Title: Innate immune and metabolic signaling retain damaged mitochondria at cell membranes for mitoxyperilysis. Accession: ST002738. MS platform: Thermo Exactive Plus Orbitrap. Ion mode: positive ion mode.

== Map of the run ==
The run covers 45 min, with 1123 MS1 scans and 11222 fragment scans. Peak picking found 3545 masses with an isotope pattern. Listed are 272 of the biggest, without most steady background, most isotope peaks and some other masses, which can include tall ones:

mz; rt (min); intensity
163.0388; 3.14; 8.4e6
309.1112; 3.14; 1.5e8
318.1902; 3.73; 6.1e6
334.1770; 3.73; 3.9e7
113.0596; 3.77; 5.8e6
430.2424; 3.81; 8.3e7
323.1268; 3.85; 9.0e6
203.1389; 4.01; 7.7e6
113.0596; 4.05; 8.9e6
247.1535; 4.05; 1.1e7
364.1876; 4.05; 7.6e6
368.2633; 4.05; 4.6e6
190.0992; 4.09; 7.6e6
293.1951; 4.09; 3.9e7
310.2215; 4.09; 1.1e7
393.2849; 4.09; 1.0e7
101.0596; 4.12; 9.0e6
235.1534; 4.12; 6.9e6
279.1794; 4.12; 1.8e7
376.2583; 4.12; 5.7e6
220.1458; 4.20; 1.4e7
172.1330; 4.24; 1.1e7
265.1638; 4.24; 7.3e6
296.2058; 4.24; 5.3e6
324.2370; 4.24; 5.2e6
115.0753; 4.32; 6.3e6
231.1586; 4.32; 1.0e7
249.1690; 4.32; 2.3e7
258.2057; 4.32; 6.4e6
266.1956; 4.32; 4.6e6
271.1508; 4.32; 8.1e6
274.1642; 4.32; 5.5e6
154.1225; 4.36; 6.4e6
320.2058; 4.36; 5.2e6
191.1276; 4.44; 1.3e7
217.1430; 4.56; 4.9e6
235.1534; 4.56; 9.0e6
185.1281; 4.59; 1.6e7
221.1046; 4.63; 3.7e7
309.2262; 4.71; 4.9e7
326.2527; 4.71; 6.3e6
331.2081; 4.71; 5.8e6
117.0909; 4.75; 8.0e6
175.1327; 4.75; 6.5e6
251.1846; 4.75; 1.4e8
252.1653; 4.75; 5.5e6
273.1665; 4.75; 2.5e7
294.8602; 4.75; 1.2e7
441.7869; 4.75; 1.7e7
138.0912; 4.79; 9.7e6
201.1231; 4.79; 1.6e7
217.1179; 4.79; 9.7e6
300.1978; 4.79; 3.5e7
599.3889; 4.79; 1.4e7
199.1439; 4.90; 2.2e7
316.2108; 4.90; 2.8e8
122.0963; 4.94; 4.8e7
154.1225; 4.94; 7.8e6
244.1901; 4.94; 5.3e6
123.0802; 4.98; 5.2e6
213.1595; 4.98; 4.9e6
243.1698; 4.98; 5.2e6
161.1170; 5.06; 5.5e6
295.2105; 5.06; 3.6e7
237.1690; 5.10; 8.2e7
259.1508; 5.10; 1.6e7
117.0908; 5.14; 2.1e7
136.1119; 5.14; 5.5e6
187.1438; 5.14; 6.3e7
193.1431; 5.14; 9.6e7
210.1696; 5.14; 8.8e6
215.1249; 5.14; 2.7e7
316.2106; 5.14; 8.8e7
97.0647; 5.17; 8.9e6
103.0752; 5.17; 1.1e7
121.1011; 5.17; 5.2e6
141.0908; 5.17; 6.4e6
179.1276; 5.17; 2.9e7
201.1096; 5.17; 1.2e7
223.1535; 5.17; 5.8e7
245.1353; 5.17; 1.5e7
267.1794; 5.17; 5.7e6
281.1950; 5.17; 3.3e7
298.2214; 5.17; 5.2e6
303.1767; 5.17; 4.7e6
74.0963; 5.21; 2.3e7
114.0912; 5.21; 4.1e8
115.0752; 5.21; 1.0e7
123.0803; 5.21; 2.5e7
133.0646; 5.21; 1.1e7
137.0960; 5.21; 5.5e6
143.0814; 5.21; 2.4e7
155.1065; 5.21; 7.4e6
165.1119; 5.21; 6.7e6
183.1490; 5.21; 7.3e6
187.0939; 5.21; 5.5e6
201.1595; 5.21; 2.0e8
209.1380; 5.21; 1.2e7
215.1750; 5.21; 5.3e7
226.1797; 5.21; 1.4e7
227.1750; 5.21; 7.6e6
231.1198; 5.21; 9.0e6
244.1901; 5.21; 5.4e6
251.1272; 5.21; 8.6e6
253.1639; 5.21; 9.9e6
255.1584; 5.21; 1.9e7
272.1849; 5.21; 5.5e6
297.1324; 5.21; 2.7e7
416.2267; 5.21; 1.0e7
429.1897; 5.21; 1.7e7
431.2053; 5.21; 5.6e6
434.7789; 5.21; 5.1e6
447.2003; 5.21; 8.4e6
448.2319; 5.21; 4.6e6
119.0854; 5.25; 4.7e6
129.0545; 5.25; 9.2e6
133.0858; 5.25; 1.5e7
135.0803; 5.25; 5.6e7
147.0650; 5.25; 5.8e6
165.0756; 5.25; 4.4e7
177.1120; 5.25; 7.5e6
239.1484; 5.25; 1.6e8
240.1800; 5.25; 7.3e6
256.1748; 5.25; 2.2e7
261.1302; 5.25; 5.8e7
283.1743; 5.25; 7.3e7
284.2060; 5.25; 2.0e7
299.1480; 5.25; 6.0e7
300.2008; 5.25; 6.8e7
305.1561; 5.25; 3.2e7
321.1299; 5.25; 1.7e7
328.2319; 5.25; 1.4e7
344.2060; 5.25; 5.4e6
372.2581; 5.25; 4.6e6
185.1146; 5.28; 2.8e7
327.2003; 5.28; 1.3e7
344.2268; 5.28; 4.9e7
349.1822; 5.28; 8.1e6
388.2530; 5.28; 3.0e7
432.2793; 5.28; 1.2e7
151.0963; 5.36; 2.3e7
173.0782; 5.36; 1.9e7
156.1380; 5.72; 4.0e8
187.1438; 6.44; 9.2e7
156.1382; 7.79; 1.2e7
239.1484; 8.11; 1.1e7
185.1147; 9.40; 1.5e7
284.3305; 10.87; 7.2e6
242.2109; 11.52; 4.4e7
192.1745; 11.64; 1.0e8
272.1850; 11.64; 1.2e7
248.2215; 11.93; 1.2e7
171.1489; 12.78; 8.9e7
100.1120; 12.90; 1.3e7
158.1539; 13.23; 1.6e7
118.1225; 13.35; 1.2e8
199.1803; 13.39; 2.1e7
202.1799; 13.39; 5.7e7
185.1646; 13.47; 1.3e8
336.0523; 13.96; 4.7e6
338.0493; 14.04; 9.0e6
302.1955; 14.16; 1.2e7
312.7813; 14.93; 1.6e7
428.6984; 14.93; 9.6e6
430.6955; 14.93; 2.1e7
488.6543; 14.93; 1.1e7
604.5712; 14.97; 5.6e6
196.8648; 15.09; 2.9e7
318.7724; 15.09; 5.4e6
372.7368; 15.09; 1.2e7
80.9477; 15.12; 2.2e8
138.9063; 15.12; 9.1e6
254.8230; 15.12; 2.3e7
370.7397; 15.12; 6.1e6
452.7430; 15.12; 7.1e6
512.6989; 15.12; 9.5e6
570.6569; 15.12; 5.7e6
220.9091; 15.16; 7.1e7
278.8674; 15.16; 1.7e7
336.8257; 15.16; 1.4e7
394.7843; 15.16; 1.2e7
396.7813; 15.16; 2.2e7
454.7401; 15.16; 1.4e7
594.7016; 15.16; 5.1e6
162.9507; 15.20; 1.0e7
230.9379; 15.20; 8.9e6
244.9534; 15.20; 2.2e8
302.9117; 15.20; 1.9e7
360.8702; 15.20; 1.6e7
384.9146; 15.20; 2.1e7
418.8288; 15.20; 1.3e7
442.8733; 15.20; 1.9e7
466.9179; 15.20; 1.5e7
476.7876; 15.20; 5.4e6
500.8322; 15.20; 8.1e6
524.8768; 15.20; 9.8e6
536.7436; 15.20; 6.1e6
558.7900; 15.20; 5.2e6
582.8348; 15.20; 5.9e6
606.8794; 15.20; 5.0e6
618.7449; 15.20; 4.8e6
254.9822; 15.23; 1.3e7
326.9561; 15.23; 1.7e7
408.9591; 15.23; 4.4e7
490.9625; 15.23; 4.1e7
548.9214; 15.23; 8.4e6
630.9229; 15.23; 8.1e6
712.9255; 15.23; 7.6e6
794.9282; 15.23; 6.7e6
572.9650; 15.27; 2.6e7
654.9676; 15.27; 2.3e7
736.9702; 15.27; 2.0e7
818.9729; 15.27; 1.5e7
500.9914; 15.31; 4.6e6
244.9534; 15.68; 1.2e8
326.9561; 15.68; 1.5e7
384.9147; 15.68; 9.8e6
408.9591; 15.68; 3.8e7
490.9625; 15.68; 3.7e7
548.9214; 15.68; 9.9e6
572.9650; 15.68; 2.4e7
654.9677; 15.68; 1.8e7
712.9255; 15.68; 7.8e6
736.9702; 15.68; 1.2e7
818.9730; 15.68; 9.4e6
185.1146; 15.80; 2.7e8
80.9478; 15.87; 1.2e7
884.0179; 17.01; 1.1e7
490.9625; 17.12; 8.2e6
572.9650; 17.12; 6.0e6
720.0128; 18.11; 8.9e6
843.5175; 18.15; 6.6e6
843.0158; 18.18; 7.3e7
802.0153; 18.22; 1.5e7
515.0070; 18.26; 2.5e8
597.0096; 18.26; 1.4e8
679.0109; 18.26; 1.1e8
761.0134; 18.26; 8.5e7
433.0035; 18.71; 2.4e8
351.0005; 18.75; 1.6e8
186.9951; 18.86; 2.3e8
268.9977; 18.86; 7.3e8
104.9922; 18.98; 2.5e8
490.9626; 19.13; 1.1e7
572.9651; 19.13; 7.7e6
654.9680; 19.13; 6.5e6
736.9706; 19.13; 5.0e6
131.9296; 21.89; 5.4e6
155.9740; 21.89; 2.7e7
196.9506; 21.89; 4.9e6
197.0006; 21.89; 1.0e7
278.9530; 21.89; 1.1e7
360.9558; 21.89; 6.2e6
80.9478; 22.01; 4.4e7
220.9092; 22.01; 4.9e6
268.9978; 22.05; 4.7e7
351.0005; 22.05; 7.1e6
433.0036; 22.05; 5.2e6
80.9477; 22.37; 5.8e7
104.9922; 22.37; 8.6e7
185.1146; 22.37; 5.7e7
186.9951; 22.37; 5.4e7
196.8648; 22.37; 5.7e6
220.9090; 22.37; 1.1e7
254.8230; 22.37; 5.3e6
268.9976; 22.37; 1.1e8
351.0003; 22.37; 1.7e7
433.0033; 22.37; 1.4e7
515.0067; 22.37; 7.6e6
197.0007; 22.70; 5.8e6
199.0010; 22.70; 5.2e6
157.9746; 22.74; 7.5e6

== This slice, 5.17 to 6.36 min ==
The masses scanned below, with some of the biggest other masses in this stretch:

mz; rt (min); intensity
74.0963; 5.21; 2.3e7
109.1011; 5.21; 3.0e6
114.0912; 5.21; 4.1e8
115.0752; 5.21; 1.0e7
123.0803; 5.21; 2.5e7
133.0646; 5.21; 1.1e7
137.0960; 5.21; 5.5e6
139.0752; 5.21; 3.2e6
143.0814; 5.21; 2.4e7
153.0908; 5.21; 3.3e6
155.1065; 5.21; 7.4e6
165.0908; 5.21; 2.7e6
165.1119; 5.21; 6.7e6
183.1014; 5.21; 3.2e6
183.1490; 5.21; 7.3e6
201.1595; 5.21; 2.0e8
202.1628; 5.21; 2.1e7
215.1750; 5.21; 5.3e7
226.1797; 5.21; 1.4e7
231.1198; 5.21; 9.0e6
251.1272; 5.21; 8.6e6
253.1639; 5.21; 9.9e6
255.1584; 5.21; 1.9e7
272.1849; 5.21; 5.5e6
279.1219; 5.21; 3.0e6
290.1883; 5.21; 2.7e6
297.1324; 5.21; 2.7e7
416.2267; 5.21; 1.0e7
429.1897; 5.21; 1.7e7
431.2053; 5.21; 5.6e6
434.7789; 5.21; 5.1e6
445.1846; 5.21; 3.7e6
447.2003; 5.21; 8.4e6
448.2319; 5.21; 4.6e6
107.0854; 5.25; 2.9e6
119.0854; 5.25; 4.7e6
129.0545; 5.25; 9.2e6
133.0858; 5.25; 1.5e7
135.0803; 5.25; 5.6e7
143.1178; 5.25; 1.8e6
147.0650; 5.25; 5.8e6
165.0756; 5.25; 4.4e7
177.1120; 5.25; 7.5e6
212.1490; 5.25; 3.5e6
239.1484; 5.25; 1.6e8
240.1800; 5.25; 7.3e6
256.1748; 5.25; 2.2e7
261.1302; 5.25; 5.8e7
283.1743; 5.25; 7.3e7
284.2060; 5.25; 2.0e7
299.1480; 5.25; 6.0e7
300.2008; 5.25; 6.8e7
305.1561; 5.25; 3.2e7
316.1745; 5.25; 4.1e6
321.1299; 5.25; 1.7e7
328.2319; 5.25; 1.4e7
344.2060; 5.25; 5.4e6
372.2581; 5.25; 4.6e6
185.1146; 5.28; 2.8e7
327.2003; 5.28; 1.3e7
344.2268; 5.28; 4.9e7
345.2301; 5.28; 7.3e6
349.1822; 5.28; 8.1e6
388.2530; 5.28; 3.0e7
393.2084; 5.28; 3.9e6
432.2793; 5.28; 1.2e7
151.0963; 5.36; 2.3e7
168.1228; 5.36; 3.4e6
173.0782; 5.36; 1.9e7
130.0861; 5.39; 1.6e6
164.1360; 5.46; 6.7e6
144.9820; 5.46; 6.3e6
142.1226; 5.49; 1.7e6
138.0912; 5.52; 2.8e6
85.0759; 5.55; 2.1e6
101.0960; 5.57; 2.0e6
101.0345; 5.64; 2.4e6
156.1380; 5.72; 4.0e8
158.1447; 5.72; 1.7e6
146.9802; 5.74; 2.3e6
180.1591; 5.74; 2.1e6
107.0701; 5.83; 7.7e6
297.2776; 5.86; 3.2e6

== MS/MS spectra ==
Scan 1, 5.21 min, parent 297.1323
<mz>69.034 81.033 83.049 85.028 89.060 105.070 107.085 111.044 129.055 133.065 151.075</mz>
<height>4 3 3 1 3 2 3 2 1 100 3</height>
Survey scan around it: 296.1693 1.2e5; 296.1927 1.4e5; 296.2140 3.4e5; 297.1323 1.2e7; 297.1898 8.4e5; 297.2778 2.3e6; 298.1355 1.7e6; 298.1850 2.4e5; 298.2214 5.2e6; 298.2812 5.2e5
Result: C15H21O6+; most likely C15H20O6 as [M+H]+. No structure assigned. Confidence 0.92.
Peak assignments: 133.065: C9H9O+ loss of C6H12O5

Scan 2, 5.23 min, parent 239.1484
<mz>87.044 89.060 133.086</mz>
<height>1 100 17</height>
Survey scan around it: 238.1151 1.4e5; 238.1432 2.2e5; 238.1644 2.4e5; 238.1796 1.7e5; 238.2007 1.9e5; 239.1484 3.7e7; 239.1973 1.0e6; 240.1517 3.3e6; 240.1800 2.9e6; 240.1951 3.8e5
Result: Composition C10H23O6+; not identified further. Confidence 0.99.
Structure candidates for C10H22O6 [M+H]+, most likely first: pentaethylene glycol, OCCOCCOCCOCCOCCO: 36%; other: 64%
Peak assignments: 133.086: C6H13O3+ loss of C4H10O3; 89.060: C4H9O2+ loss of C6H14O4

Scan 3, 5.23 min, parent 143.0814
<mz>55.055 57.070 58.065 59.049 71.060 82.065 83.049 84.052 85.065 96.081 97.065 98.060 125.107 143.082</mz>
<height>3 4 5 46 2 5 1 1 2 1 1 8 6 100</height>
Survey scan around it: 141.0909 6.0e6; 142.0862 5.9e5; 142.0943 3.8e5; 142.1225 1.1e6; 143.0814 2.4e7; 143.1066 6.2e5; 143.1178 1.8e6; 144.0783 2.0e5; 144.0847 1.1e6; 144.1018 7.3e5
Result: Best ion formula, uncertain: C6H11N2O2+. Confidence 0.53.
Peak assignments: 143.082: C6H11N2O2+ (precursor); 98.060: C5H8NO+ loss of CH3NO; 82.065: C5H8N+ loss of CH3NO2; 59.049: C3H7O+ loss of C3H4N2O; 58.065: C3H8N+ loss of C3H3NO2; 57.070: C4H9+ loss of C2H2N2O2; 55.055: C4H7+ loss of C2H4N2O2

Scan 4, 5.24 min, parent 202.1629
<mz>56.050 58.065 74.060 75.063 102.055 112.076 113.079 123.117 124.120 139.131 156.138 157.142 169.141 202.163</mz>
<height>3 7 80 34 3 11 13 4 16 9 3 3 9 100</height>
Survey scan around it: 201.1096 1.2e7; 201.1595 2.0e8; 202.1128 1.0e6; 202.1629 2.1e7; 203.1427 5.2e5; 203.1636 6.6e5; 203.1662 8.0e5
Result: [M+H]+ of C10H20N2O2; best candidate, uncertain: N-(1-hydroxy-2,2,6,6-tetramethylpiperidin-4-yl)formamide, CC1(C)CC(NC=O)CC(C)(C)N1O. The selected precursor is its M+1 isotope peak. Confidence 0.64.

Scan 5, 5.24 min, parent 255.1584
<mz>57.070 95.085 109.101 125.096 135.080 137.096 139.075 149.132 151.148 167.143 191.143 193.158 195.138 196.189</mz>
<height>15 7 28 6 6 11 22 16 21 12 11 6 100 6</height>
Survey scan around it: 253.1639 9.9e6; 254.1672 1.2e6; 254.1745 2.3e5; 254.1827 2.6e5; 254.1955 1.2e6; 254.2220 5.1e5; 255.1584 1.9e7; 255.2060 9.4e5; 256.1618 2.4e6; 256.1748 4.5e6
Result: C14H23O4+; most likely C14H22O4 as [M+H]+. No structure assigned. Confidence 0.91.
Peak assignments: 195.138: C12H19O2+ loss of C2H4O2; 193.158: C13H21O+ loss of CH2O3; 191.143: C13H19O+ loss of CH2O2 + H2O; 167.143: C11H19O+ loss of C3H4O3; 151.148: C11H19+ loss of C3H4O4; 149.132: C11H17+ loss of C3H6O4; 139.075: C8H11O2+ loss of C6H12O2; 137.096: C9H13O+ loss of C5H10O3; 135.080: C9H11O+ loss of C5H12O3; 125.096: C8H13O+ loss of C6H10O3; 109.101: C8H13+ loss of C6H10O4; 95.085: C7H11+ loss of C7H12O4; 57.070: C4H9+ loss of C10H14O4

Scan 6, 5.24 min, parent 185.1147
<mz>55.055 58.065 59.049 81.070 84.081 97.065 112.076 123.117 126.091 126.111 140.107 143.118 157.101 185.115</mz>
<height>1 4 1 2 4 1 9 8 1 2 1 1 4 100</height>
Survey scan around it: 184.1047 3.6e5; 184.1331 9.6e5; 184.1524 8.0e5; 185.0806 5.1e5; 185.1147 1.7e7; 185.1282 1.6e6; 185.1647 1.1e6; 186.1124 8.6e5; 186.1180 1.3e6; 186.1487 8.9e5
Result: Fragments with one fitting formula: 143.118 C7H15N2O+, 140.107 C8H14NO+, 126.091 C7H12NO+, 112.076 C6H10NO+, 59.049 C3H7O+. No confident formula. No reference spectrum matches.

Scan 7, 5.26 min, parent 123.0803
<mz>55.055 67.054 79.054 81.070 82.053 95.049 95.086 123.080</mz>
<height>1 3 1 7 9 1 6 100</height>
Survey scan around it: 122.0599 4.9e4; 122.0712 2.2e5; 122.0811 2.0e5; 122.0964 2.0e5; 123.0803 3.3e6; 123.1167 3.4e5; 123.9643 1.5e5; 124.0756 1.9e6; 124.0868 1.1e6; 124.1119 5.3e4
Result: Composition C8H11O+; not identified further. Confidence 0.98.
Peak assignments: 123.080: C8H11O+ (precursor); 95.086: C7H11+ loss of CO; 95.049: C6H7O+ loss of C2H4; 81.070: C6H9+ loss of C2H2O; 79.054: C6H7+ loss of C2H4O; 67.054: C5H7+ loss of C3H4O; 55.055: C4H7+ loss of C4H4O

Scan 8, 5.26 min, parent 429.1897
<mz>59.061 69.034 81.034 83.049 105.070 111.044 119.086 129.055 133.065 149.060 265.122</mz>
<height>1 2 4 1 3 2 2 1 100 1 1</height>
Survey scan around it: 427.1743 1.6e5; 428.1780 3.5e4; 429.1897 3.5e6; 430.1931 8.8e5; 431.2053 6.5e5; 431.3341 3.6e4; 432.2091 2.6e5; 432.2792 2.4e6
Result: Best ion formula, uncertain: C24H29O7+. Confidence 0.88.
Peak assignments: 133.065: C9H9O+

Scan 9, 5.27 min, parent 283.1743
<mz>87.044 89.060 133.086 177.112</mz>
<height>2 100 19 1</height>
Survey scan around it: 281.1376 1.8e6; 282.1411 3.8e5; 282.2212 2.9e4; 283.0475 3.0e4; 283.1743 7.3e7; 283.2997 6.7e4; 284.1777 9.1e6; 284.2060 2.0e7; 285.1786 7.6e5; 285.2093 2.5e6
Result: Composition C12H27O7+; not identified further. Confidence 1.00. Likely class: Organooxygen compounds. May be an in-source fragment.
Peak assignments: 133.086: C6H13O3+ loss of C6H14O4; 89.060: C4H9O2+ loss of C8H18O5

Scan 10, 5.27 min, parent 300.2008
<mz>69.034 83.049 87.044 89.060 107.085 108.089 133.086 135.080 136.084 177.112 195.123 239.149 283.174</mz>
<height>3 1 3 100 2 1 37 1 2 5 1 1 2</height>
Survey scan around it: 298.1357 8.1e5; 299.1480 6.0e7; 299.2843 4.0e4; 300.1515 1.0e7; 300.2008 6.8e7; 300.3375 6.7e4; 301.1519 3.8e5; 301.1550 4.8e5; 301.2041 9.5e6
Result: Elutes with scan 9, and the two masses fit one molecule, C12H26O7, as [M+H]+ there and [M+NH4]+ here. [M+NH4]+ of C12H26O7; probably Hexaethylene glycol, OCCOCCOCCOCCOCCOCCO or a near isomer. Confidence 0.89.
Structure candidates for C12H26O7 [M+NH4]+, most likely first: Hexaethylene glycol, OCCOCCOCCOCCOCCOCCO: 44%; other: 56%
Peak assignments: 133.086: C6H13O3+; 89.060: C4H9O2+

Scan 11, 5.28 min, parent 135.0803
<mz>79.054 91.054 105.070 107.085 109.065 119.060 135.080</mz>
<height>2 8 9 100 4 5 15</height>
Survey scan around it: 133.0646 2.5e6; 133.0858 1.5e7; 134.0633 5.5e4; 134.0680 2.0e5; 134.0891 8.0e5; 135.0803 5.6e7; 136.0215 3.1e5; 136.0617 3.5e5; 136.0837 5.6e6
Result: C9H11O+; most likely C9H10O as [M+H]+. No structure assigned. Confidence 0.88. Likely class: Benzene and substituted derivatives.
Structure candidates for C9H10O [M+H]+, most likely first: 3,4-Dimethylbenzaldehyde, Cc1ccc(C=O)cc1C: 15%; 2,4-Dimethylbenzaldehyde, Cc1ccc(C=O)c(C)c1: 7%; 3,5-Dimethylbenzaldehyde, Cc1cc(C)cc(C=O)c1: 4%; other: 74%
Peak assignments: 135.080: C9H11O+ (precursor); 107.085: C8H11+ loss of CO; 105.070: C8H9+ loss of CH2O; 91.054: C7H7+ loss of C2H4O

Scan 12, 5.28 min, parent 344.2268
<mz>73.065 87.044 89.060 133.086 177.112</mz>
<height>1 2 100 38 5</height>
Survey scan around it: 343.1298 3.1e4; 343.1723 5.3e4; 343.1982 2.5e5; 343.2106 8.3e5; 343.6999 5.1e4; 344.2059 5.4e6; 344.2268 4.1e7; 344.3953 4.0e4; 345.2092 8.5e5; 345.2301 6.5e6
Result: heptaethylene glycol, OCCOCCOCCOCCOCCOCCOCCO or a close isomer (C14H30O8, [M+NH4]+). Confidence 0.96. Likely class: Organooxygen compounds.
Structure candidates for C14H30O8 [M+NH4]+, most likely first: heptaethylene glycol, OCCOCCOCCOCCOCCOCCOCCO: 47%; other: 53%
Peak assignments: 177.112: C8H17O4+; 133.086: C6H13O3+; 89.060: C4H9O2+

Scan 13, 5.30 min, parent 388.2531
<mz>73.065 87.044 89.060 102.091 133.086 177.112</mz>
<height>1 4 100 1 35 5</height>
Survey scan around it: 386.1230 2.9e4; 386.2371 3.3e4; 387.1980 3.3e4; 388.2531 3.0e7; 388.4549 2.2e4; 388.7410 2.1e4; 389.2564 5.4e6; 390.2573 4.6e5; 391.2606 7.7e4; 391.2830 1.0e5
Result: [M+NH4]+ of C16H34O9; best candidate, uncertain: Octaethylene glycol, OCCOCCOCCOCCOCCOCCOCCOCCO. Confidence 0.65.
Structure candidates for C16H34O9 [M+NH4]+, most likely first: Octaethylene glycol, OCCOCCOCCOCCOCCOCCOCCOCCO: 65%; other: 35%
Peak assignments: 177.112: C8H17O4+; 133.086: C6H13O3+; 89.060: C4H9O2+

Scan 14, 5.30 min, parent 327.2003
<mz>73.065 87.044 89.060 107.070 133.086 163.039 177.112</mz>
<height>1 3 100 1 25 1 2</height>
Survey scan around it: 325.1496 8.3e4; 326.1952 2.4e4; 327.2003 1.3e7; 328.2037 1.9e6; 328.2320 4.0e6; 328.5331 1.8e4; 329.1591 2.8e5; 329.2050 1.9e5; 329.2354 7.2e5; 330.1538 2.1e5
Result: Comes out with scan 12, and the two masses fit one molecule, C14H30O8, as [M+NH4]+ there and [M+H]+ here. C14H30O8, seen as [M+H]+; assigned to heptaethylene glycol, OCCOCCOCCOCCOCCOCCOCCO. Confidence 0.97.
Structure candidates for C14H30O8 [M+H]+, most likely first: heptaethylene glycol, OCCOCCOCCOCCOCCOCCOCCO: 97%; other: 3%
Peak assignments: 133.086: C6H13O3+ loss of C8H18O5; 89.060: C4H9O2+

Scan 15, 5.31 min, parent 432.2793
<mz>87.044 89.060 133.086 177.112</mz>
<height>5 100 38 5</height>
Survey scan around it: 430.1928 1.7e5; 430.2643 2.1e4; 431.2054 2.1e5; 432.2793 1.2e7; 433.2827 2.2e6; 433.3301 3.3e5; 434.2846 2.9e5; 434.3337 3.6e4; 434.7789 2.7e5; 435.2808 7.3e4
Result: Likely Nonaethylene glycol, OCCOCCOCCOCCOCCOCCOCCOCCOCCO (C18H38O10, [M+NH4]+). Confidence 0.87. Likely class: Organooxygen compounds.
Structure candidates for C18H38O10 [M+NH4]+, most likely first: Nonaethylene glycol, OCCOCCOCCOCCOCCOCCOCCOCCOCCO: 87%; other: 13%
Peak assignments: 177.112: C8H17O4+; 133.086: C6H13O3+; 89.060: C4H9O2+; 87.044: C4H7O2+

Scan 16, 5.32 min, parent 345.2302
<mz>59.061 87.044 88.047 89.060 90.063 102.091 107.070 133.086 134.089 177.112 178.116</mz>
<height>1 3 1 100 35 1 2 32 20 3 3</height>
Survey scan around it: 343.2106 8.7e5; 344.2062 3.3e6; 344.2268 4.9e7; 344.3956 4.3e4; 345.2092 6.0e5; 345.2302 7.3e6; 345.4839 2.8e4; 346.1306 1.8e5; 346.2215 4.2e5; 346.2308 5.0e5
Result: Likely heptaethylene glycol, OCCOCCOCCOCCOCCOCCOCCO (C14H30O8, [M+NH4]+). The selected precursor is its M+1 isotope peak. Confidence 0.89.

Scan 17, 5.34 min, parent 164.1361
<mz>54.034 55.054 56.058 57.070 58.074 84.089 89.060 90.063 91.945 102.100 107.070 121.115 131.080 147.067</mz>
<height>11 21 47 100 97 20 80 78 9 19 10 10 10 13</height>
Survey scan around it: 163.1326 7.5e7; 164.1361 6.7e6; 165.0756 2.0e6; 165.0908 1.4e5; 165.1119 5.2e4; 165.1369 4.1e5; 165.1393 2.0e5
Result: No confident formula. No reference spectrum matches.

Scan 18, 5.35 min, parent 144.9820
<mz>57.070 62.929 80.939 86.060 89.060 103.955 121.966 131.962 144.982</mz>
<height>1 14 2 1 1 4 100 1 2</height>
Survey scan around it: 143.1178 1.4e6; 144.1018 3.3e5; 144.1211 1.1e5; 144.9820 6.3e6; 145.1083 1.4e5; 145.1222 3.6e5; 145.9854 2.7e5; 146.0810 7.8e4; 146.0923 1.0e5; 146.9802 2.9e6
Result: Reads as inorganic or metal-containing ion. A better scan would help confirm this. Confidence 0.78.

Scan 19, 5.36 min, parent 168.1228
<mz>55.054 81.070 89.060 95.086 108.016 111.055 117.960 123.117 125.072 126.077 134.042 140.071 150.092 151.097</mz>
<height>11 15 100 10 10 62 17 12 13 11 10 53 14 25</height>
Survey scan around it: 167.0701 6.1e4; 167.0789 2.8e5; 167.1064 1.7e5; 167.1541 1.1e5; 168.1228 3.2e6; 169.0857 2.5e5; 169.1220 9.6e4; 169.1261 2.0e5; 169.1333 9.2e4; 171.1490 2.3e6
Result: Composition C6H18NO4+; not identified further. This ion alone may not settle the call.

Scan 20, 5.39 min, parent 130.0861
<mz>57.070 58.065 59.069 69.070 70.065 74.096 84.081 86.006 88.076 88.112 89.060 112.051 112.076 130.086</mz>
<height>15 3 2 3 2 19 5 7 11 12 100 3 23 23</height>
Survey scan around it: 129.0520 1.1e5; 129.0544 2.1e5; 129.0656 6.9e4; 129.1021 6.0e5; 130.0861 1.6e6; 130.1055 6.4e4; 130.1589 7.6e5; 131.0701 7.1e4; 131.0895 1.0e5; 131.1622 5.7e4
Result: Composition C6H12NO2+; not identified further. Confidence 0.98.
Peak assignments: 130.086: C6H12NO2+ (precursor); 112.076: C6H10NO+ loss of H2O; 89.060: C4H9O2+ loss of C2H3N; 88.076: C4H10NO+ loss of C2H2O; 84.081: C5H10N+ loss of CH2O2; 74.096: C4H12N+ loss of C2O2; 57.070: C4H9+ loss of C2H3NO2

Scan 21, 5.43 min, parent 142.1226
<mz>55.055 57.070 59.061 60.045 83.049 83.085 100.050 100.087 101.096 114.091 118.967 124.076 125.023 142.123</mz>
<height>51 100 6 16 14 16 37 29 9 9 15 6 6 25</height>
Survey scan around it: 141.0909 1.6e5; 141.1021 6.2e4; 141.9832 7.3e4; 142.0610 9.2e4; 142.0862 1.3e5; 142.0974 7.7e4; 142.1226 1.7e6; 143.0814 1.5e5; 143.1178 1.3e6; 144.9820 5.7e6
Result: Best ion formula, uncertain: C8H16NO+. Confidence 0.80.
Peak assignments: 142.123: C8H16NO+ (precursor); 114.091: C6H12NO+ loss of C2H4; 101.096: C6H13O+ loss of C2H3N; 83.085: C6H11+ loss of C2H5NO; 83.049: C5H7O+ loss of C3H9N; 60.045: C2H6NO+ loss of C6H10; 57.070: C4H9+ loss of C4H7NO; 55.055: C4H7+ loss of C4H9NO

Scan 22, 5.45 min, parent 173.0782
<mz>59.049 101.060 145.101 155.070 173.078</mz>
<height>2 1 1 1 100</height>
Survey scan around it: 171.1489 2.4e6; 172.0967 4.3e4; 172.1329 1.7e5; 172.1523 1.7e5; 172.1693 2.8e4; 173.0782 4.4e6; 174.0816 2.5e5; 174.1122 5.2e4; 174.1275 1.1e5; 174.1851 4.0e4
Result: Appears at about the same time as scan 19, and together they fit one molecule, C6H14O4, as [M+NH4]+ there and [M+Na]+ here. That would make the ion C6H14NaO4+.
Peak assignments: 173.078: C6H14NaO4+ (precursor); 101.060: C5H9O2+; 59.049: C3H7O+ loss of C3H7NaO3

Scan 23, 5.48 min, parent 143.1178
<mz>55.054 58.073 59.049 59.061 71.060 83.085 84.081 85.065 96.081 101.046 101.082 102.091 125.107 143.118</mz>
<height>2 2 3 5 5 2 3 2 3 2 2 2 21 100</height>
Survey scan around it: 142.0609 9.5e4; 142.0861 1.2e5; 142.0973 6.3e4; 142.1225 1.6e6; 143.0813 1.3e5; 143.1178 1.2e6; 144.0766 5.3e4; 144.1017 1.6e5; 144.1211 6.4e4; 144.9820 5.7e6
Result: Composition C7H15N2O+; not identified further. Confidence 0.92.
Peak assignments: 143.118: C7H15N2O+ (precursor); 125.107: C7H13N2+ loss of H2O; 102.091: C5H12NO+ loss of C2H3N; 96.081: C6H10N+ loss of CH5NO; 85.065: C5H9O+ loss of C2H6N2; 84.081: C5H10N+ loss of C2H5NO; 83.085: C6H11+ loss of CH4N2O; 71.060: C3H7N2+ loss of C4H8O; 59.061: C2H7N2+ loss of C5H8O; 59.049: C3H7O+ loss of C4H8N2; 55.054: C4H7+ loss of C3H8N2O

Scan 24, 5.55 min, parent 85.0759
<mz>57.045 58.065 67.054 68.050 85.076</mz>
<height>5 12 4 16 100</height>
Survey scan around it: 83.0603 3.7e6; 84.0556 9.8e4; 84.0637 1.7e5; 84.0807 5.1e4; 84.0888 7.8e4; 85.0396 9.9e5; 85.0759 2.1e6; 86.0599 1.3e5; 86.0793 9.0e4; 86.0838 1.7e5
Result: Composition C4H9N2+; not identified further. Confidence 1.00.
Structure candidates for C4H8N2 [M+H]+, most likely first: 4-aminobutanenitrile, N#CCCCN: 11%; 3,4-dihydro-2H-pyrrol-5-amine, NC1=NCCC1: 4%; other: 85%
Peak assignments: 85.076: C4H9N2+ (precursor); 68.050: C4H6N+ loss of NH3; 58.065: C3H8N+ loss of HCN; 57.045: C2H5N2+ loss of C2H4

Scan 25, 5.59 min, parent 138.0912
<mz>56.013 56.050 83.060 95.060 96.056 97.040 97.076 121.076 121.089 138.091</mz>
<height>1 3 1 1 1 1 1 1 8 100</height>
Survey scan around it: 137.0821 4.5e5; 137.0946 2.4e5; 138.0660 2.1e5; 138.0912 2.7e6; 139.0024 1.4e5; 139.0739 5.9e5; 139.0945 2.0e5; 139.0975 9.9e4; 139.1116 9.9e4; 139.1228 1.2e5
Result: Formula candidates: C8H12NO+, score 0.59. Assuming C8H12NO+: fragment formulas: 56.050 C3H6N+, 56.013 C2H2NO+. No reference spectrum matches.

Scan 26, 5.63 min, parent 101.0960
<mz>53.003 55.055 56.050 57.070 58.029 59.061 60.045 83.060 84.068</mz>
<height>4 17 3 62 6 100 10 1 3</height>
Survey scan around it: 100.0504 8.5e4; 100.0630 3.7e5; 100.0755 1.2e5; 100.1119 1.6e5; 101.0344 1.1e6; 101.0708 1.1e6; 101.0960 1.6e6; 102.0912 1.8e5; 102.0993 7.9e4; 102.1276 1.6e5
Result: Best ion formula, uncertain: C6H13O+. The call may need more than this one scan. The spectrum may be mixed.

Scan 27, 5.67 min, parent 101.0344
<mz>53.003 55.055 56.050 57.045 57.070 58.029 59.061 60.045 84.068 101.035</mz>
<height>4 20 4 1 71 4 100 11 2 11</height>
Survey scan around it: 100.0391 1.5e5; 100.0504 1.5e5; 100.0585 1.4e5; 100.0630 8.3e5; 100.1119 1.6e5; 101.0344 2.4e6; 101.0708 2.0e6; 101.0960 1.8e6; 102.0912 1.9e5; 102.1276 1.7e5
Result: No confident formula. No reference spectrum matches. The spectrum may be mixed.

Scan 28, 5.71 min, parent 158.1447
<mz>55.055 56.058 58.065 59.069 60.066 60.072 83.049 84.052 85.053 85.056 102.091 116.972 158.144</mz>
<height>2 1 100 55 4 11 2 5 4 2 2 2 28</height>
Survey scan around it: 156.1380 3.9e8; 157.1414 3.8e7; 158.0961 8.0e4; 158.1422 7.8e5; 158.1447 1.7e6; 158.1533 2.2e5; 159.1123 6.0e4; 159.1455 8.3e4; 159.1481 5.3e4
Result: Likely Triacetonamine, CC1(C)CC(=O)CC(C)(C)N1 (C9H17NO, [M+H]+). The selected precursor is its M+2 isotope peak. Confidence 0.70.

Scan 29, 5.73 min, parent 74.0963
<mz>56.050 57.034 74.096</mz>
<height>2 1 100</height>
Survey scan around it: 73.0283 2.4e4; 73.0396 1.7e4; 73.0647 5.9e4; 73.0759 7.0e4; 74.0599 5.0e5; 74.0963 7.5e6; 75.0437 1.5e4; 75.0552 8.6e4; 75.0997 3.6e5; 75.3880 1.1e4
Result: Composition C4H12N+; not identified further.

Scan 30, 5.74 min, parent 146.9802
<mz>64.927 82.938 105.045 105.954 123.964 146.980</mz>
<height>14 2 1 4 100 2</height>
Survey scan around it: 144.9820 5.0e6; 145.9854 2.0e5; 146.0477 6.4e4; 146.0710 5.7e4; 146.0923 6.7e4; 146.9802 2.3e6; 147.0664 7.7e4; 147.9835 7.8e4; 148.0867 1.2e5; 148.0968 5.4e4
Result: Probably not a sample metabolite as such: magnesium adduct ion, MgC2H4N2O2Cl+. Confidence 0.69.

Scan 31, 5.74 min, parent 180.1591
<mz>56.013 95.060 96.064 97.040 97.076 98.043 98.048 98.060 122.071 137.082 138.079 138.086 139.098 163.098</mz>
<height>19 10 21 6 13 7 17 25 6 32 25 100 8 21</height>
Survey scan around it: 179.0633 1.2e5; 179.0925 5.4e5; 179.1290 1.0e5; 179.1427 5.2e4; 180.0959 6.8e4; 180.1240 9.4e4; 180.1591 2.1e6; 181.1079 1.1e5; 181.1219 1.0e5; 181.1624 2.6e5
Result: No confident formula. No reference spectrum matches.

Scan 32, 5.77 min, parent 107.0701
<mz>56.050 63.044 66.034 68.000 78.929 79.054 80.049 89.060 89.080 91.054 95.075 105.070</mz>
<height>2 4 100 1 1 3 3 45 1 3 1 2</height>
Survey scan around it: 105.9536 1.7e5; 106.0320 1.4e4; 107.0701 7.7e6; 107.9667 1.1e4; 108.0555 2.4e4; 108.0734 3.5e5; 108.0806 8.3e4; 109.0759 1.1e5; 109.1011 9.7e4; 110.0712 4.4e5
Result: Composition C4H11O3+; not identified further. Some main peaks are unassigned, so the spectrum may be mixed.

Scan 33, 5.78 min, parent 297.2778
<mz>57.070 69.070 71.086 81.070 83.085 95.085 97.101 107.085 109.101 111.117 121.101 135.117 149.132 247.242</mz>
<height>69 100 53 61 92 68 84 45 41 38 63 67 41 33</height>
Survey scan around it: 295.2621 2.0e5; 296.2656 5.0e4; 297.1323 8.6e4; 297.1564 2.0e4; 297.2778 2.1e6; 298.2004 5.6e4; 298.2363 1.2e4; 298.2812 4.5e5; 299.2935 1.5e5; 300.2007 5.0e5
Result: A weak lead: FA 18:1 methyl ester, C19H36O2, [M+H]+. Confidence 0.65.
Peak assignments: 247.242: C18H31+; 149.132: C11H17+; 135.117: C10H15+; 121.101: C9H13+; 111.117: C8H15+ loss of C11H22O2; 109.101: C8H13+ loss of C11H24O2; 107.085: C8H11+; 97.101: C7H13+; 95.085: C7H11+; 83.085: C6H11+; 81.070: C6H9+; 71.086: C5H11+; 69.070: C5H9+; 57.070: C4H9+

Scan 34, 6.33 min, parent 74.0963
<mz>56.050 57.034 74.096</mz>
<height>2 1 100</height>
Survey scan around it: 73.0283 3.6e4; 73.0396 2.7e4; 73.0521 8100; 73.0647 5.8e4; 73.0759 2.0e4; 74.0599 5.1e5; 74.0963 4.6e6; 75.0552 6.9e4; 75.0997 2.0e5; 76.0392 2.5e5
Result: Composition C4H12N+; not identified further.

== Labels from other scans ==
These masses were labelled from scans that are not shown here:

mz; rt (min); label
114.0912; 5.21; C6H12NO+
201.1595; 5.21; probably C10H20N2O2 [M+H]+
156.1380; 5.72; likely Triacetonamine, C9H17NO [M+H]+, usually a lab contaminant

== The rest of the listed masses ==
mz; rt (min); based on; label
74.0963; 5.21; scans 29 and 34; probably C4H12N+
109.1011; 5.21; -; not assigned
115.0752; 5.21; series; probably a PEG-type polymer or detergent, one of a series with steps of C2H4O
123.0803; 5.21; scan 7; C8H11O+, in a PEG-type series, so probably a contaminant
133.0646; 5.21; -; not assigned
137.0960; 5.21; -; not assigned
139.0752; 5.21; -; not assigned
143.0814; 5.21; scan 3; tentatively C6H11N2O2+
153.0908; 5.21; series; probably a PEG-type polymer or detergent, one of a series with steps of C2H4O
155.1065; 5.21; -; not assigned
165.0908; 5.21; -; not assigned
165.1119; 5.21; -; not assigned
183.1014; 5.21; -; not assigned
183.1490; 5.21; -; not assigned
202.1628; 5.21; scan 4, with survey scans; probably an isotope peak of 201.1595
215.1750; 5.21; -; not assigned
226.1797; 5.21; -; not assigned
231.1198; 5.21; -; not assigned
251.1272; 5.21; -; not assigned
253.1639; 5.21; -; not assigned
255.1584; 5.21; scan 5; probably C14H22O4 [M+H]+, in a PEG-type series, so probably a contaminant
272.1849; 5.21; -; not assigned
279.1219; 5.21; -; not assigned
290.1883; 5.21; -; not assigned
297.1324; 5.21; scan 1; probably C15H20O6 [M+H]+
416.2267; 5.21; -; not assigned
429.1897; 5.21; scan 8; tentatively C24H29O7+
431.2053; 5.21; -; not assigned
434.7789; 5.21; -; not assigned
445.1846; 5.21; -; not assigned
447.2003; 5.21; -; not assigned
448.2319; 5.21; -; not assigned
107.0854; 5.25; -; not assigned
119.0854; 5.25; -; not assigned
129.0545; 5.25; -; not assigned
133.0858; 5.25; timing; probably an in-source fragment of the molecule that gives 300.2008 (likely Hexaethylene glycol or an isomer), usually a lab contaminant
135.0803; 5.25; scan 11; probably C9H10O [M+H]+, in a PEG-type series, so probably a contaminant
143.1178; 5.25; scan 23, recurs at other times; C7H15N2O+ (perhaps background, or a peak's tail)
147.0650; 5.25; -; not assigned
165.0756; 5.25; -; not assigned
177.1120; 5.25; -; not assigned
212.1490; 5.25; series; probably a PEG-type polymer or detergent, one of a series with steps of C2H4O
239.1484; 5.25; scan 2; C10H23O6+, which with 261.1302 and 256.1748 fits [M+H]+ of C10H22O6, in a PEG-type series, so probably a contaminant
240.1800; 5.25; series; probably a PEG-type polymer or detergent, one of a series with steps of C2H4O
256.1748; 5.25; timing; probably [M+NH4]+ of the molecule that gives 239.1484 (C10H22O6), in a PEG-type series, so probably a contaminant
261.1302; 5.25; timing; probably [M+Na]+ of the molecule that gives 239.1484 (C10H22O6), in a PEG-type series, so probably a contaminant
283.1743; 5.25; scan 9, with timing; probably [M+H]+ of the molecule that gives 300.2008 (likely Hexaethylene glycol or an isomer), usually a lab contaminant
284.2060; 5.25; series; probably a PEG-type polymer or detergent, one of a series with steps of C2H4O
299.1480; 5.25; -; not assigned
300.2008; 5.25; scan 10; likely Hexaethylene glycol or an isomer, C12H26O7 [M+NH4]+, usually a lab contaminant
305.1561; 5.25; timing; probably [M+Na]+ of the molecule that gives 300.2008 (likely Hexaethylene glycol or an isomer), usually a lab contaminant
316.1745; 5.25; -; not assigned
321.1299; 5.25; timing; probably [M+K]+ of the molecule that gives 300.2008 (likely Hexaethylene glycol or an isomer), usually a lab contaminant
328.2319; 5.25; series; probably a PEG-type polymer or detergent, one of a series with steps of C2H4O
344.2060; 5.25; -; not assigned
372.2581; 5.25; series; probably a PEG-type polymer or detergent, one of a series with steps of C2H4O
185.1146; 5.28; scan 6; not assigned
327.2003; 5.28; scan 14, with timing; probably [M+H]+ of the molecule that gives 344.2268 (heptaethylene glycol or an isomer), usually a lab contaminant
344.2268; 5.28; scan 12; heptaethylene glycol or an isomer, C14H30O8 [M+NH4]+, usually a lab contaminant
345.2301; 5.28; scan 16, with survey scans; probably an isotope peak of 344.2268
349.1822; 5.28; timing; probably [M+Na]+ of the molecule that gives 344.2268 (heptaethylene glycol or an isomer), usually a lab contaminant
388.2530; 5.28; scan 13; tentatively Octaethylene glycol, C16H34O9 [M+NH4]+, usually a lab contaminant
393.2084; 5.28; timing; probably [M+Na]+ of the molecule that gives 388.2530 (tentatively Octaethylene glycol), usually a lab contaminant
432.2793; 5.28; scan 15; likely Nonaethylene glycol, C18H38O10 [M+NH4]+, usually a lab contaminant
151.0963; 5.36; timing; probably [M+H]+ of the molecule that gives 173.0782 (tentatively C6H14O4)
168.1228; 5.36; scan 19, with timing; probably [M+NH4]+ of the molecule that gives 173.0782 (tentatively C6H14O4)
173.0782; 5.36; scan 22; tentatively C6H14NaO4+, which with 151.0963 and 168.1228 fits [M+Na]+ of C6H14O4
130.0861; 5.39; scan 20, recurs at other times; C6H12NO2+ (perhaps background, or a peak's tail)
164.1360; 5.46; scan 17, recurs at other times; not assigned (perhaps background, or a peak's tail)
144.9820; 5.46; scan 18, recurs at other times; probably an inorganic or metal-containing ion (perhaps background, or a peak's tail)
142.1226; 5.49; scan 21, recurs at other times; tentatively C8H16NO+ (perhaps background, or a peak's tail)
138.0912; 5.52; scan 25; not assigned
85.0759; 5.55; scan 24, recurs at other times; C4H9N2+ (perhaps background, or a peak's tail)
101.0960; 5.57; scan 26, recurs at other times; tentatively C6H13O+ (the spectrum may be mixed) (perhaps background, or a peak's tail)
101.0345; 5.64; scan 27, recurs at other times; not assigned (perhaps background, or a peak's tail)
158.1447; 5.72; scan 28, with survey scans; probably an isotope peak of 156.1380
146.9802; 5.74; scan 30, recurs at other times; probably a magnesium adduct ion (perhaps background, or a peak's tail)
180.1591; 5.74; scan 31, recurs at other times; not assigned (perhaps background, or a peak's tail)
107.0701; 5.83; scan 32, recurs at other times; probably C4H11O3+ (the spectrum may be mixed) (perhaps background, or a peak's tail)
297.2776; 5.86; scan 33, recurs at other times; tentatively FA 18:1 methyl ester, C19H36O2 [M+H]+ (perhaps background, or a peak's tail)

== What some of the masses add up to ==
- At 5.25 min, 5 masses probably come from one molecule, likely Hexaethylene glycol or an isomer (C12H26O7), usually a lab contaminant: 300.2008 [M+NH4]+, 283.1743 [M+H]+, 305.1561 [M+Na]+, 321.1299 [M+K]+ and 133.0858 fragment.
- At 5.25 min, 3 masses probably come from one molecule, C10H22O6, in a PEG-type series, so probably a contaminant: 239.1484 [M+H]+, 261.1302 [M+Na]+ and 256.1748 [M+NH4]+.
- At 5.28 min, 3 masses probably come from one molecule, heptaethylene glycol or an isomer (C14H30O8), usually a lab contaminant: 344.2268 [M+NH4]+, 327.2003 [M+H]+ and 349.1822 [M+Na]+.
- At 5.28 min, 2 masses probably come from one molecule, tentatively Octaethylene glycol (C16H34O9), usually a lab contaminant: 388.2530 [M+NH4]+ and 393.2084 [M+Na]+.
- At 5.36 min, 3 masses probably come from one molecule, C6H14O4: 173.0782 [M+Na]+, 151.0963 [M+H]+ and 168.1228 [M+NH4]+.